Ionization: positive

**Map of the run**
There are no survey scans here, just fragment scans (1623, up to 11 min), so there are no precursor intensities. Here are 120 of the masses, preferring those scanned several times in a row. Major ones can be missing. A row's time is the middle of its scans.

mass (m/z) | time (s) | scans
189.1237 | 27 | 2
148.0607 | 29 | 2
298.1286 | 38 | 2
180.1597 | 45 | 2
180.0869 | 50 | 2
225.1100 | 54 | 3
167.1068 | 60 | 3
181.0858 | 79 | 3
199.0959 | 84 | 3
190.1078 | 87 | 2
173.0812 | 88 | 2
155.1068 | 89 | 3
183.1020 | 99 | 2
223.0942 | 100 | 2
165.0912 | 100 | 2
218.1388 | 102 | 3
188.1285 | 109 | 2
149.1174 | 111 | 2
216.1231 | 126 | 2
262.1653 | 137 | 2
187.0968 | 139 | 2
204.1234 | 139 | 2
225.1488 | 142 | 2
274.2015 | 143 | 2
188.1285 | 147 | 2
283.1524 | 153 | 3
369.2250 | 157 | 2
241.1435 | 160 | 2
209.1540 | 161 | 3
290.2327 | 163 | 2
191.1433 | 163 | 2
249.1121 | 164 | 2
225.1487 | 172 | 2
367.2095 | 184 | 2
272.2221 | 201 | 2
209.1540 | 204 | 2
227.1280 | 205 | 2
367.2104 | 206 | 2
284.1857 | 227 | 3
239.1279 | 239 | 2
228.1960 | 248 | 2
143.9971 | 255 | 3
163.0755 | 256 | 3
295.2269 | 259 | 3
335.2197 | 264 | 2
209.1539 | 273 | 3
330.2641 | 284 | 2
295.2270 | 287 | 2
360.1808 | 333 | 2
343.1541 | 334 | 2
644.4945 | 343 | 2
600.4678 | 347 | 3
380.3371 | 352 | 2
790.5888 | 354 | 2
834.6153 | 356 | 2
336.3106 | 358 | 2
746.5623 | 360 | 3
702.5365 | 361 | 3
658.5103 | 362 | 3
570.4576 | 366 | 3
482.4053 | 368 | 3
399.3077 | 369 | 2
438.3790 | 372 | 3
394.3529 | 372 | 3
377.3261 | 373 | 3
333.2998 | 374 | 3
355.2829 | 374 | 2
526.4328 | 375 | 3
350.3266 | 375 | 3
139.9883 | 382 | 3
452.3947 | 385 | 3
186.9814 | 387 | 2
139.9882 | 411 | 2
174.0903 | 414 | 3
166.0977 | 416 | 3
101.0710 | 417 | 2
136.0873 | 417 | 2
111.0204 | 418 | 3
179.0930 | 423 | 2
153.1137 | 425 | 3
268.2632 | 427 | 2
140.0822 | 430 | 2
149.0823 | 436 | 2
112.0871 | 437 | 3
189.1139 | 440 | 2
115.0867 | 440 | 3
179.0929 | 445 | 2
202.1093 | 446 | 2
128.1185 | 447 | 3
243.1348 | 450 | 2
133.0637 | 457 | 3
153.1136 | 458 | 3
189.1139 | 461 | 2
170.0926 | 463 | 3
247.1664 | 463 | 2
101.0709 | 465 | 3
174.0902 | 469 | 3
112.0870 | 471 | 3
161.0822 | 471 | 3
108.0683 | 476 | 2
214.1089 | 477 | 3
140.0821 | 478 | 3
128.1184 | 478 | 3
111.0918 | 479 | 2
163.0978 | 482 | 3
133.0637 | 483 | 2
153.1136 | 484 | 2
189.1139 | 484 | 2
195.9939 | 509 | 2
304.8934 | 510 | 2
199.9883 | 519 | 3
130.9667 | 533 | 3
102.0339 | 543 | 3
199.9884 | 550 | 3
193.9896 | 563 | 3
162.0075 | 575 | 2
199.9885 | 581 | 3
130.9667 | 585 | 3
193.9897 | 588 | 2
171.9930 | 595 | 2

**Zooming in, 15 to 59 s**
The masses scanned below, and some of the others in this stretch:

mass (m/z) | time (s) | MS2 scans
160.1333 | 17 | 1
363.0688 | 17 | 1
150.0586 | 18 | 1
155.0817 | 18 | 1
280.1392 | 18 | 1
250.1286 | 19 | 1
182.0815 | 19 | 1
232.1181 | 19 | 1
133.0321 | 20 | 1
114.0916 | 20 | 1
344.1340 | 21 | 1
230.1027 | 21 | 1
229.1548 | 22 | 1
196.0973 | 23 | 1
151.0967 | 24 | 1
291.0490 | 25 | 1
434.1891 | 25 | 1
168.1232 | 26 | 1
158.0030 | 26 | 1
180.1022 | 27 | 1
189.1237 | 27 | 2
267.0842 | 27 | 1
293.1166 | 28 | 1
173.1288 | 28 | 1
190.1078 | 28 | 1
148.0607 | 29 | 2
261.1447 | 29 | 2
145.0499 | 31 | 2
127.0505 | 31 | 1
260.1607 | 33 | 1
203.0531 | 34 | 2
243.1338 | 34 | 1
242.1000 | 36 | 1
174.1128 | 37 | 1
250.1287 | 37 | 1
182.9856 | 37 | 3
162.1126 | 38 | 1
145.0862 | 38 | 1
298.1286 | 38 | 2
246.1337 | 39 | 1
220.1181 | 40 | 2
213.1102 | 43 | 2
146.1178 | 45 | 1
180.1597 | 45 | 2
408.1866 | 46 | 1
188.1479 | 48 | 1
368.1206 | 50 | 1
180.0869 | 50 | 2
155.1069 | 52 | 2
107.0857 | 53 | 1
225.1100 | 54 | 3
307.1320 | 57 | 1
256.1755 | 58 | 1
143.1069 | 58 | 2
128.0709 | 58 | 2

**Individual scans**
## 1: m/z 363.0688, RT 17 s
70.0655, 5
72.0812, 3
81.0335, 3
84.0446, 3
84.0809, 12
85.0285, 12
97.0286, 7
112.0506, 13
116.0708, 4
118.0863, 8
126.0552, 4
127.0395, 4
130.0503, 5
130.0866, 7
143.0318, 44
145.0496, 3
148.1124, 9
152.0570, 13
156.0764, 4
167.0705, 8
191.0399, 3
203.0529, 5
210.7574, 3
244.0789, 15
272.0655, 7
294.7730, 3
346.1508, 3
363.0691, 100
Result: Fragments with one fitting formula: 148.1124 C10H14N+, 145.0496 C6H9O4+, 130.0866 C6H12NO2+, 130.0503 C5H8NO3+, 127.0395 C6H7O3+, 126.0552 C6H8NO2+, 118.0863 C5H12NO2+, 116.0708 C5H10NO2+, 112.0506 C4H6N3O+, 97.0286 C5H5O2+, 85.0285 C4H5O2+, 84.0809 C5H10N+, 84.0446 C4H6NO+, 81.0335 C5H5O+, 72.0812 C4H10N+, 70.0655 C4H8N+. Commonly read as 84.0809 (lysine or pipecolate immonium), though other structures fit. Formula candidates: C9H17N4NaO8P+, score 0.12. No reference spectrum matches.

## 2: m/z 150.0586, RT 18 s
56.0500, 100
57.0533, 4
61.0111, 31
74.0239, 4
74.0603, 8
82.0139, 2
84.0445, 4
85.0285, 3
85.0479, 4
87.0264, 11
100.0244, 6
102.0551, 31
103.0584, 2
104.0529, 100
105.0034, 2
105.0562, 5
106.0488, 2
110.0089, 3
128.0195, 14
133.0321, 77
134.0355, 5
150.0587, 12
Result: Level 2: Methionine | C5H11NO2S | [M+H]+ | OC(=O)C(N)CCSC. Belongs to Carboxylic acids and derivatives.
Fragment ions:
56.0500 = C3H6N+ loss of C2H6O2S
61.0111 = C2H5S+ loss of C3H7NO2
74.0239 = C2H4NO2+ loss of C3H8S
74.0603 = C3H8NO+ loss of C2H4OS
84.0445 = C4H6NO+
85.0285 = C4H5O2+
87.0264 = C4H7S+ loss of CH5NO2
102.0551 = C4H8NO2+ loss of CH4S
104.0529 = C4H10NS+ loss of CH2O2
133.0321 = C5H9O2S+ loss of NH3
150.0587 = C5H12NO2S+ (precursor)

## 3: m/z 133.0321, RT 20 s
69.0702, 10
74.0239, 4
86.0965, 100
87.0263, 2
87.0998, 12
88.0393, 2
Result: Elutes with scan 2, and the two masses fit one molecule, C5H11NO2S, as [M+H]+ there and [M+H-NH3]+ here. Going by this scan only: Fragments with one fitting formula: 69.0702 C5H9+. Formula: undetermined. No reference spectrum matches.

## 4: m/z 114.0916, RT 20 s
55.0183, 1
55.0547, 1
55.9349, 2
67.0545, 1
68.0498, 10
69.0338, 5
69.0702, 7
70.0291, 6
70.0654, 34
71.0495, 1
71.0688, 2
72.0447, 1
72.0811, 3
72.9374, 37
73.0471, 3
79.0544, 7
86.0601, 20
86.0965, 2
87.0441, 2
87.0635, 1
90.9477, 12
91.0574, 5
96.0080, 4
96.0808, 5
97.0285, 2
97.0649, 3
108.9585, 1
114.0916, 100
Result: Composition C6H12NO+; not identified further. Estimated probability 1.00.
Possible structures for C6H13NO2 [M+H-H2O]+ (probability):
Aminocaproic acid, NCCCCCC(=O)O, p=13%
5-amino-3-methylpentanoic acid, CC(CCN)CC(=O)O, p=4%
something else, p=83%
Fragment ions:
68.0498 = C4H6N+ loss of C2H6O
69.0338 = C4H5O+ loss of C2H7N
69.0702 = C5H9+ loss of CH3NO
70.0291 = C3H4NO+ loss of C3H8
70.0654 = C4H8N+ loss of C2H4O
72.0811 = C4H10N+ loss of C2H2O
79.0544 = C6H7+ loss of H2O + NH3
86.0601 = C4H8NO+ loss of C2H4
86.0965 = C5H12N+ loss of CO
96.0808 = C6H10N+ loss of H2O
97.0649 = C6H9O+ loss of NH3
114.0916 = C6H12NO+ (precursor)

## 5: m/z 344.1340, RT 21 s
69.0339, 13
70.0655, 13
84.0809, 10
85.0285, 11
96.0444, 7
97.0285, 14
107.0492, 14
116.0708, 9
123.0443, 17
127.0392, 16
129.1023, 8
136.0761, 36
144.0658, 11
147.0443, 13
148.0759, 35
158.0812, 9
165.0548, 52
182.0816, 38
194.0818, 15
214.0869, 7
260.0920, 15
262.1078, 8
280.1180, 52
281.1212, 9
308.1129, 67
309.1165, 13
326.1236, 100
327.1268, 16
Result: Likely N-Fructosyl tyrosine, O=C(O)C(Cc1ccc(O)cc1)NCC1(O)OC(CO)C(O)C1O or a close isomer (C15H21NO8, [M+H]+). Estimated probability 0.88. Class: Carboxylic acids and derivatives.
Possible structures for C15H21NO8 [M+H]+ (probability):
N-Fructosyl tyrosine, O=C(O)C(Cc1ccc(O)cc1)NCC1(O)OC(CO)C(O)C1O, p=27%
N-(1-deoxy-fructopyranos-1-yl)-tyrosine betaine, O=C(O)C(Cc1ccc(O)cc1)NCC1(O)OCC(O)C(O)C1O, p=15%
O=C(O)C(Cc1ccc(O)cc1)NCC(=O)C(O)C(O)C(O)CO, p=3%
something else, p=55%
Fragment ions:
69.0339 = C4H5O+
70.0655 = C4H8N+
84.0809 = C5H10N+
85.0285 = C4H5O2+
96.0444 = C5H6NO+
97.0285 = C5H5O2+
107.0492 = C7H7O+
116.0708 = C5H10NO2+
123.0443 = C7H7O2+
127.0392 = C6H7O3+
136.0761 = C8H10NO+
144.0658 = C6H10NO3+
147.0443 = C9H7O2+
148.0759 = C9H10NO+
158.0812 = C7H12NO3+
165.0548 = C9H9O3+
182.0816 = C9H12NO3+
194.0818 = C10H12NO3+
214.0869 = C13H12NO2+
260.0920 = C14H14NO4+
262.1078 = C14H16NO4+
280.1180 = C14H18NO5+ loss of CH2O2 + H2O
308.1129 = C15H18NO6+ loss of 2 H2O
326.1236 = C15H20NO7+ loss of H2O

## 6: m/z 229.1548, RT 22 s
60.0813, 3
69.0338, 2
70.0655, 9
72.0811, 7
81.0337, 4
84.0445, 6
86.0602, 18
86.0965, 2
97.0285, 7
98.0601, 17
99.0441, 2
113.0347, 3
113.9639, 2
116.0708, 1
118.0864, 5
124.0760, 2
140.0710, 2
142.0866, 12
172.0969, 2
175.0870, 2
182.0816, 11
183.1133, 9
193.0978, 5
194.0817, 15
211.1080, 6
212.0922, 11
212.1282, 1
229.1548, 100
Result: Ion formula probably C11H21N2O3+. Estimated probability 0.59.
Fragment ions:
60.0813 = C3H10N+
69.0338 = C4H5O+
70.0655 = C4H8N+
72.0811 = C4H10N+
81.0337 = C5H5O+
84.0445 = C4H6NO+
86.0602 = C4H8NO+
86.0965 = C5H12N+
97.0285 = C5H5O2+
98.0601 = C5H8NO+
99.0441 = C5H7O2+
113.0347 = C4H5N2O2+
116.0708 = C5H10NO2+
118.0864 = C5H12NO2+
124.0760 = C7H10NO+
140.0710 = C7H10NO2+ loss of C4H11NO
142.0866 = C7H12NO2+ loss of C4H9NO
172.0969 = C8H14NO3+ loss of C3H7N
183.1133 = C9H15N2O2+ loss of C2H6O
212.1282 = C11H18NO3+ loss of NH3
229.1548 = C11H21N2O3+ (precursor)

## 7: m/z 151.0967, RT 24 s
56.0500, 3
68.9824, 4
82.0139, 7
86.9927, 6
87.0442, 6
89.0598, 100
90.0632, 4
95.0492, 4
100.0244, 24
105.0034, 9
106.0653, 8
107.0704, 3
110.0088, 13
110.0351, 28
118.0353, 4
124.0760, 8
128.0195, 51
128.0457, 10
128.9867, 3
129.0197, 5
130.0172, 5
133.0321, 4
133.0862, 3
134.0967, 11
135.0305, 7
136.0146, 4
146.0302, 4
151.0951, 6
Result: [M+H]+ of C6H14O4, probably Triethylene glycol, OCCOCCOCCO. Some main peaks are unassigned, so the spectrum may be mixed.

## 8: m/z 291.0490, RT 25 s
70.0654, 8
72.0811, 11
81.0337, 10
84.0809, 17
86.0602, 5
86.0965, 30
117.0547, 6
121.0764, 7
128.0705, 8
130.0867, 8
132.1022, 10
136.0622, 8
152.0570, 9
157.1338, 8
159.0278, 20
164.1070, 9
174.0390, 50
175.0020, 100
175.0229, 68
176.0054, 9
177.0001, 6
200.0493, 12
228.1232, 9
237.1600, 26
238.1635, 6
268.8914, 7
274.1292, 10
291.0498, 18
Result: Tentatively Deoxyinosine, O=c1[nH]cnc2c1ncn2C1CC(O)C(CO)O1 or a related isomer (C10H12N4O4, [M+K]+). This ion alone may not settle the call. Estimated probability 0.62.
Fragment ions:
70.0654 = C4H8N+
72.0811 = C4H10N+
81.0337 = C5H5O+
84.0809 = C5H10N+
86.0602 = C4H8NO+
117.0547 = C5H9O3+
121.0764 = C7H9N2+
128.0705 = C6H10NO2+
174.0390 = C4H6N4O4+•
291.0498 = C10H12KN4O4+ (precursor)

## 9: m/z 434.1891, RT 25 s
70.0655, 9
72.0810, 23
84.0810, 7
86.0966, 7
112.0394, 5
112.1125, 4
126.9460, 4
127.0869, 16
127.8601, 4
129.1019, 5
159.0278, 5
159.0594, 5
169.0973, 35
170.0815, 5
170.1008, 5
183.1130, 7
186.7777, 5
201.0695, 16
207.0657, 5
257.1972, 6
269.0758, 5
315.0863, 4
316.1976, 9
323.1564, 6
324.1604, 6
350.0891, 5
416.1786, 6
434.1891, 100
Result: Ion formula probably C17H32N5O4S2+. Estimated probability 0.64.
Fragment ions:
70.0655 = C4H8N+
72.0810 = C4H10N+
84.0810 = C5H10N+
86.0966 = C5H12N+
112.0394 = C5H6NO2+
112.1125 = C7H14N+
127.0869 = C6H11N2O+
129.1019 = C6H13N2O+
159.0278 = C4H5N3O4+•
159.0594 = C6H11N2OS+
169.0973 = C8H13N2O2+
170.0815 = C8H12NO3+
183.1130 = C9H15N2O2+
207.0657 = C11H11O4+
257.1972 = C12H25N4O2+
315.0863 = C16H17N3S2+•
316.1976 = C13H26N5O4+
416.1786 = C17H30N5O3S2+ loss of H2O
434.1891 = C17H32N5O4S2+ (precursor)

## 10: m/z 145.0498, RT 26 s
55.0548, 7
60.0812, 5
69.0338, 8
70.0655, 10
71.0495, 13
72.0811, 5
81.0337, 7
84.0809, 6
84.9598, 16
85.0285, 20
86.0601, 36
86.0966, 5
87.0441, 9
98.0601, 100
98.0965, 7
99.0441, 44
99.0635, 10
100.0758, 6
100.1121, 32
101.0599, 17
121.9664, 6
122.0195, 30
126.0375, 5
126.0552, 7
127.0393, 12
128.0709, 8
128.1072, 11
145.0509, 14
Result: Composition C6H9O4+; not identified further. Some main peaks are unassigned, so the spectrum may be mixed.

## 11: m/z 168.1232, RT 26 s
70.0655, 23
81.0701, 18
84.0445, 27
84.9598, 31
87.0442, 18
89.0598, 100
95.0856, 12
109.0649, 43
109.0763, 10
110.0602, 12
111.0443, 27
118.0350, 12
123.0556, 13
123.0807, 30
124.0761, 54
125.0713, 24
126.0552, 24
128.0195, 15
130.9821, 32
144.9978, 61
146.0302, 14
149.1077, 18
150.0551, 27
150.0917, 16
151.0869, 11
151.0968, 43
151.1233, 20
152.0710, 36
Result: Comes out with scan 7, and together they fit one molecule, C6H14O4, as [M+H]+ there and [M+NH4]+ here. That would make the ion C6H18NO4+.

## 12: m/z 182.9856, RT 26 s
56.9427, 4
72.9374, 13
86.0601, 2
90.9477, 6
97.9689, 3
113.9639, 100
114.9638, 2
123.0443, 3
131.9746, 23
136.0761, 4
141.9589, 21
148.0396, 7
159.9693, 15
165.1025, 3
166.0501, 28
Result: Reads as inorganic or metal-containing ion. Estimated probability 0.80.

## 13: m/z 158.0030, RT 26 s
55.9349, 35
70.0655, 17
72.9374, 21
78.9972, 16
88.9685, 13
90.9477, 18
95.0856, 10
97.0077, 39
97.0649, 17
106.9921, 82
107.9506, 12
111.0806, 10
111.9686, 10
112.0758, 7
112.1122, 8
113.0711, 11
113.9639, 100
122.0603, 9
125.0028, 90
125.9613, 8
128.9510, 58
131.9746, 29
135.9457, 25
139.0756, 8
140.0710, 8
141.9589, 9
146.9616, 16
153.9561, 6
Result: Likely iron adduct ion: FeC5H10O2+. Estimated probability 0.97.

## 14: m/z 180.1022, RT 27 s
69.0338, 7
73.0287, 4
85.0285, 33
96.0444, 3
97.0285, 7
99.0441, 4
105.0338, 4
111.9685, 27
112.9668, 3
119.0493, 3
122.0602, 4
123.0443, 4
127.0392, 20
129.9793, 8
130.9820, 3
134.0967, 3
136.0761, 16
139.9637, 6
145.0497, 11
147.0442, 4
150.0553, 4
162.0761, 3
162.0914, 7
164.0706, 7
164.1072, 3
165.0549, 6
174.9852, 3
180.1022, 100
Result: Mass differences fit H2O to 162.0914. Fragments with one fitting formula: 164.1072 C10H14NO+, 136.0761 C8H10NO+, 134.0967 C9H12N+, 123.0443 C7H7O2+, 122.0602 C7H8NO+, 99.0441 C5H7O2+, 97.0285 C5H5O2+, 96.0444 C5H6NO+, 85.0285 C4H5O2+, 73.0287 C3H5O2+, 69.0338 C4H5O+. Commonly read as 136.0761 (tyrosine immonium), though other structures fit. Formula: undetermined. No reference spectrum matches.

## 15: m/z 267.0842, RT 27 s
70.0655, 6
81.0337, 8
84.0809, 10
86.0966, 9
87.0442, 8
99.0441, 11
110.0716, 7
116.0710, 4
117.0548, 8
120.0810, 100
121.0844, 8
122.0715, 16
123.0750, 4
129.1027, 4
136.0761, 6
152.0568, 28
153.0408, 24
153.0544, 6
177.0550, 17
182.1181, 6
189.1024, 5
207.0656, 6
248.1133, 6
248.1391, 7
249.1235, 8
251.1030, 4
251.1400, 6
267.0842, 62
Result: Fragments with one fitting formula: 153.0544 C8H9O3+, 136.0761 C8H10NO+, 122.0715 C6H8N3+, 120.0810 C8H10N+, 117.0548 C5H9O3+, 110.0716 C5H8N3+, 99.0441 C5H7O2+, 87.0442 C4H7O2+, 86.0966 C5H12N+, 84.0809 C5H10N+, 81.0337 C5H5O+, 70.0655 C4H8N+. Commonly read as 120.0810 (phenylalanine immonium), though other structures fit. Formula: undetermined. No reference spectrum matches.

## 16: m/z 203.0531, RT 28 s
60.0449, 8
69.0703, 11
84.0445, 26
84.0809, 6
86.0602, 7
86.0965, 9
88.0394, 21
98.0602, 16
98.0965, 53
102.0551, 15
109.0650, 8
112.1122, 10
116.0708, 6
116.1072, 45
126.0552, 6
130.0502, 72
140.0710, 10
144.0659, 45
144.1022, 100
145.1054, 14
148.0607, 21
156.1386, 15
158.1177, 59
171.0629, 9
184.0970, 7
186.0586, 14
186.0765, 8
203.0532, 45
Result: Ion formula probably C6H12NaO6+. This scan alone may not settle the call. Some main peaks are unassigned, so the spectrum may be mixed.

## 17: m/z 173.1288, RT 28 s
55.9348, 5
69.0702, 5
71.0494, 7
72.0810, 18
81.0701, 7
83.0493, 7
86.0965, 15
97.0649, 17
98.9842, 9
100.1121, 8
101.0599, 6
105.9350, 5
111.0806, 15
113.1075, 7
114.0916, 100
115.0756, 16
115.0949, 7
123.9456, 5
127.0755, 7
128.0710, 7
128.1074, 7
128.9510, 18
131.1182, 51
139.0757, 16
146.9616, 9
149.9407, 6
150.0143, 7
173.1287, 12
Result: [M+H]+ of C8H16N2O2; best candidate, uncertain: N-(4-acetamidobutyl)acetamide, CC(=O)NCCCCNC(C)=O. Estimated probability 0.57. Class: Carboxylic acids and derivatives.
Possible structures for C8H16N2O2 [M+H]+ (probability):
N-(4-acetamidobutyl)acetamide, CC(=O)NCCCCNC(C)=O, p=57%
something else, p=43%
Fragment ions:
69.0702 = C5H9+
71.0494 = C4H7O+
72.0810 = C4H10N+
81.0701 = C6H9+ loss of C2H8N2O2
83.0493 = C5H7O+ loss of C3H10N2O
86.0965 = C5H12N+ loss of C3H5NO2
97.0649 = C6H9O+ loss of C2H8N2O
100.1121 = C6H14N+ loss of C2H3NO2
101.0599 = C5H9O2+ loss of C3H8N2
111.0806 = C7H11O+ loss of CH6N2O
113.1075 = C6H13N2+ loss of C2H4O2
114.0916 = C6H12NO+ loss of C2H5NO
115.0756 = C6H11O2+ loss of C2H6N2
127.0755 = C7H11O2+ loss of CH6N2
128.0710 = C6H10NO2+ loss of C2H7N
128.1074 = C7H14NO+ loss of CH3NO
131.1182 = C6H15N2O+ loss of C2H2O
173.1287 = C8H17N2O2+ (precursor)

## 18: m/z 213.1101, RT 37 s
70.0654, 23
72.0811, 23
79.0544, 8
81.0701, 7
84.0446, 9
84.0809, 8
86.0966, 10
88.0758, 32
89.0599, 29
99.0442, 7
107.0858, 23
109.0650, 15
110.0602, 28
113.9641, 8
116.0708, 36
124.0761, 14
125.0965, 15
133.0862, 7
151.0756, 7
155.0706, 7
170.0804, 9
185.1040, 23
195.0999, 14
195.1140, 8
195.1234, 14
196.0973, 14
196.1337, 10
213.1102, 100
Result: Mass differences fit H2O to 195.0999. Fragments with one fitting formula: 155.0706 C8H11O3+, 133.0862 C6H13O3+, 89.0599 C4H9O2+, 88.0758 C4H10NO+, 84.0809 C5H10N+, 72.0811 C4H10N+, 70.0654 C4H8N+. Commonly read as 133.0862 (polyethylene glycol unit), 89.0599 (polyethylene glycol unit), 84.0809 (lysine or pipecolate immonium), though other structures fit. Formula: undetermined. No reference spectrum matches.

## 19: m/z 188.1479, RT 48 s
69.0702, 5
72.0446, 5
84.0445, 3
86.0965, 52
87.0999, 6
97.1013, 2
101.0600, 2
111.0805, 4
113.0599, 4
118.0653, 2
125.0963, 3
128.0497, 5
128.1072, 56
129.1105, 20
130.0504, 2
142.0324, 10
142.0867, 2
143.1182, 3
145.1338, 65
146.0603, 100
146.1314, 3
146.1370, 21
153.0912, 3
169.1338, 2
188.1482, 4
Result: Ion formula probably C9H19N2O2+. The selected precursor is its M+1 isotope peak. Estimated probability 0.54.

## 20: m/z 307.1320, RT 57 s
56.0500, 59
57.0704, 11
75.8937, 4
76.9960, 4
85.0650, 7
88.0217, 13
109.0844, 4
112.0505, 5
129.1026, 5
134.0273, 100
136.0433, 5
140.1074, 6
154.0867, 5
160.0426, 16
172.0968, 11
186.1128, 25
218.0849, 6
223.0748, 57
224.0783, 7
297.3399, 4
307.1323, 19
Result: Likely CCCCC(=O)NC(CCSCC(N)C(=O)O)C(=O)O or a close isomer (C12H22N2O5S, [M+H]+). Estimated probability 0.86. Class: Carboxylic acids and derivatives.
Possible structures for C12H22N2O5S [M+H]+ (probability):
CCCCC(=O)NC(CCSCC(N)C(=O)O)C(=O)O, p=29%
something else, p=71%
Fragment ions:
56.0500 = C3H6N+
57.0704 = C4H9+
85.0650 = C5H9O+
88.0217 = C3H6NS+
129.1026 = C6H13N2O+
134.0273 = C4H8NO2S+
136.0433 = C4H10NO2S+
140.1074 = C8H14NO+
154.0867 = C8H12NO2+
160.0426 = C6H10NO2S+
172.0968 = C8H14NO3+
186.1128 = C9H16NO3+
218.0849 = C9H16NO3S+ loss of C3H7NO2
223.0748 = C7H15N2O4S+ loss of C5H8O
307.1323 = C12H23N2O5S+ (precursor)

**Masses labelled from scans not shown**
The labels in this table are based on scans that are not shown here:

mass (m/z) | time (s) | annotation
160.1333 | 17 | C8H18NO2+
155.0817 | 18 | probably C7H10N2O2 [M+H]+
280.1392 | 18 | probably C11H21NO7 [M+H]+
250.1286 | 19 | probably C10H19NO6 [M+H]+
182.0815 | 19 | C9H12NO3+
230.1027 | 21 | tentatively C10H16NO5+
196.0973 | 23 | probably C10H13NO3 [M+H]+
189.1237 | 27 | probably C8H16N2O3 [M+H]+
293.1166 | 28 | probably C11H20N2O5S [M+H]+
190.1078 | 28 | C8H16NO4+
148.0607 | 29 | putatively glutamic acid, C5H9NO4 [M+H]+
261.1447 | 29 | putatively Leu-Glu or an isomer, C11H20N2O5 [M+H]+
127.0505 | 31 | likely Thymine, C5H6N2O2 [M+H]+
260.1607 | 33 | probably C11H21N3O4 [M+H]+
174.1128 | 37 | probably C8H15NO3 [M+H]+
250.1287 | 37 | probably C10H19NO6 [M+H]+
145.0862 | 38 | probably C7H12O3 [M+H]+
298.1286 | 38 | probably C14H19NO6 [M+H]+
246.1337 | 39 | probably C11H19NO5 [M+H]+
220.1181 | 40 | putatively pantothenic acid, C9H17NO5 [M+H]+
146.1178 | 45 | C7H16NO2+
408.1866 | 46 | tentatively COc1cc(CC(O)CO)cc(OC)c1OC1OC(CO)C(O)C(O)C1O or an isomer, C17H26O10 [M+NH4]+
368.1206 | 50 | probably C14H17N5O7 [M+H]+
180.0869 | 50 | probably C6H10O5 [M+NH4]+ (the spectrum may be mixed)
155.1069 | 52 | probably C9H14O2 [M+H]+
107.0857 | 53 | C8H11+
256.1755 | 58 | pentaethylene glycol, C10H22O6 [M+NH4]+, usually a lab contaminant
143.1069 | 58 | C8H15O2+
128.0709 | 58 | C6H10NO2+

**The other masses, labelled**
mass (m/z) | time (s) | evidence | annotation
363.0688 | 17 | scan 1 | no label
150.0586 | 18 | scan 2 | putatively Methionine, C5H11NO2S [M+H]+
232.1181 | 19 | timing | probably [M+H-H2O]+ of the molecule that gives 250.1286 (C10H19NO6)
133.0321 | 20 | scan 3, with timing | probably [M+H-NH3]+ of the molecule that gives 150.0586 (putatively Methionine)
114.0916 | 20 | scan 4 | C6H12NO+
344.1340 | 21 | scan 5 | likely N-Fructosyl tyrosine or an isomer, C15H21NO8 [M+H]+
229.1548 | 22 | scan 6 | tentatively C11H21N2O3+
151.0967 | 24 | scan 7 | likely Triethylene glycol, C6H14O4 [M+H]+ (the spectrum may be mixed), usually a lab contaminant
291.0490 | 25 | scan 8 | tentatively Deoxyinosine or an isomer, C10H12N4O4 [M+K]+
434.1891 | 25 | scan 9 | tentatively C17H32N5O4S2+
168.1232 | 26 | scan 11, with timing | probably [M+NH4]+ of the molecule that gives 151.0967 (likely Triethylene glycol), usually a lab contaminant
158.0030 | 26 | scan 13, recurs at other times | probably an iron adduct ion (perhaps background, or a peak's tail)
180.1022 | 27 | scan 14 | no label
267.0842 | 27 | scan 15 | no label
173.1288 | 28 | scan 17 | tentatively N-(4-acetamidobutyl)acetamide, C8H16N2O2 [M+H]+
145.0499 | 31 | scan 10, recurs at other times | probably C6H9O4+ (the spectrum may be mixed) (perhaps background, or a peak's tail)
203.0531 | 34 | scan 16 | tentatively C6H12NaO6+ (the spectrum may be mixed)
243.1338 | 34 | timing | probably [M+H-NH3]+ of the molecule that gives 260.1607 (C11H21N3O4)
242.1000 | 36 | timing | probably [M+Na]+ of the molecule that gives 220.1181 (putatively pantothenic acid)
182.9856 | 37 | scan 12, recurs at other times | probably an inorganic or metal-containing ion (perhaps background, or a peak's tail)
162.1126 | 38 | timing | probably [M+NH4]+ of the molecule that gives 145.0862 (C7H12O3)
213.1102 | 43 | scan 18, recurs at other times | no label (perhaps background, or a peak's tail)
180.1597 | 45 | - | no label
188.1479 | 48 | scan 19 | perhaps an isotope peak of C9H19N2O2+
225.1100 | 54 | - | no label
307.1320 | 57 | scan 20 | likely CCCCC(=O)NC(CCSCC(N)C(=O)O)C(=O)O or an isomer, C12H22N2O5S [M+H]+

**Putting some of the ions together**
- At 18 s, 2 masses probably come from one molecule, putatively Methionine (C5H11NO2S): 150.0586 [M+H]+ and 133.0321 [M+H-NH3]+.
- At 19 s, 2 masses probably come from one molecule, C10H19NO6: 250.1286 [M+H]+ and 232.1181 [M+H-H2O]+.
- At 24 s, 2 masses probably come from one molecule, likely Triethylene glycol (C6H14O4), usually a lab contaminant: 151.0967 [M+H]+ and 168.1232 [M+NH4]+.
- At 33 s, 2 masses probably come from one molecule, C11H21N3O4: 260.1607 [M+H]+ and 243.1338 [M+H-NH3]+.
- At 38 s, 2 masses probably come from one molecule, C7H12O3: 145.0862 [M+H]+ and 162.1126 [M+NH4]+.
- At 40 s, 2 masses probably come from one molecule, putatively pantothenic acid (C9H17NO5): 220.1181 [M+H]+ and 242.1000 [M+Na]+.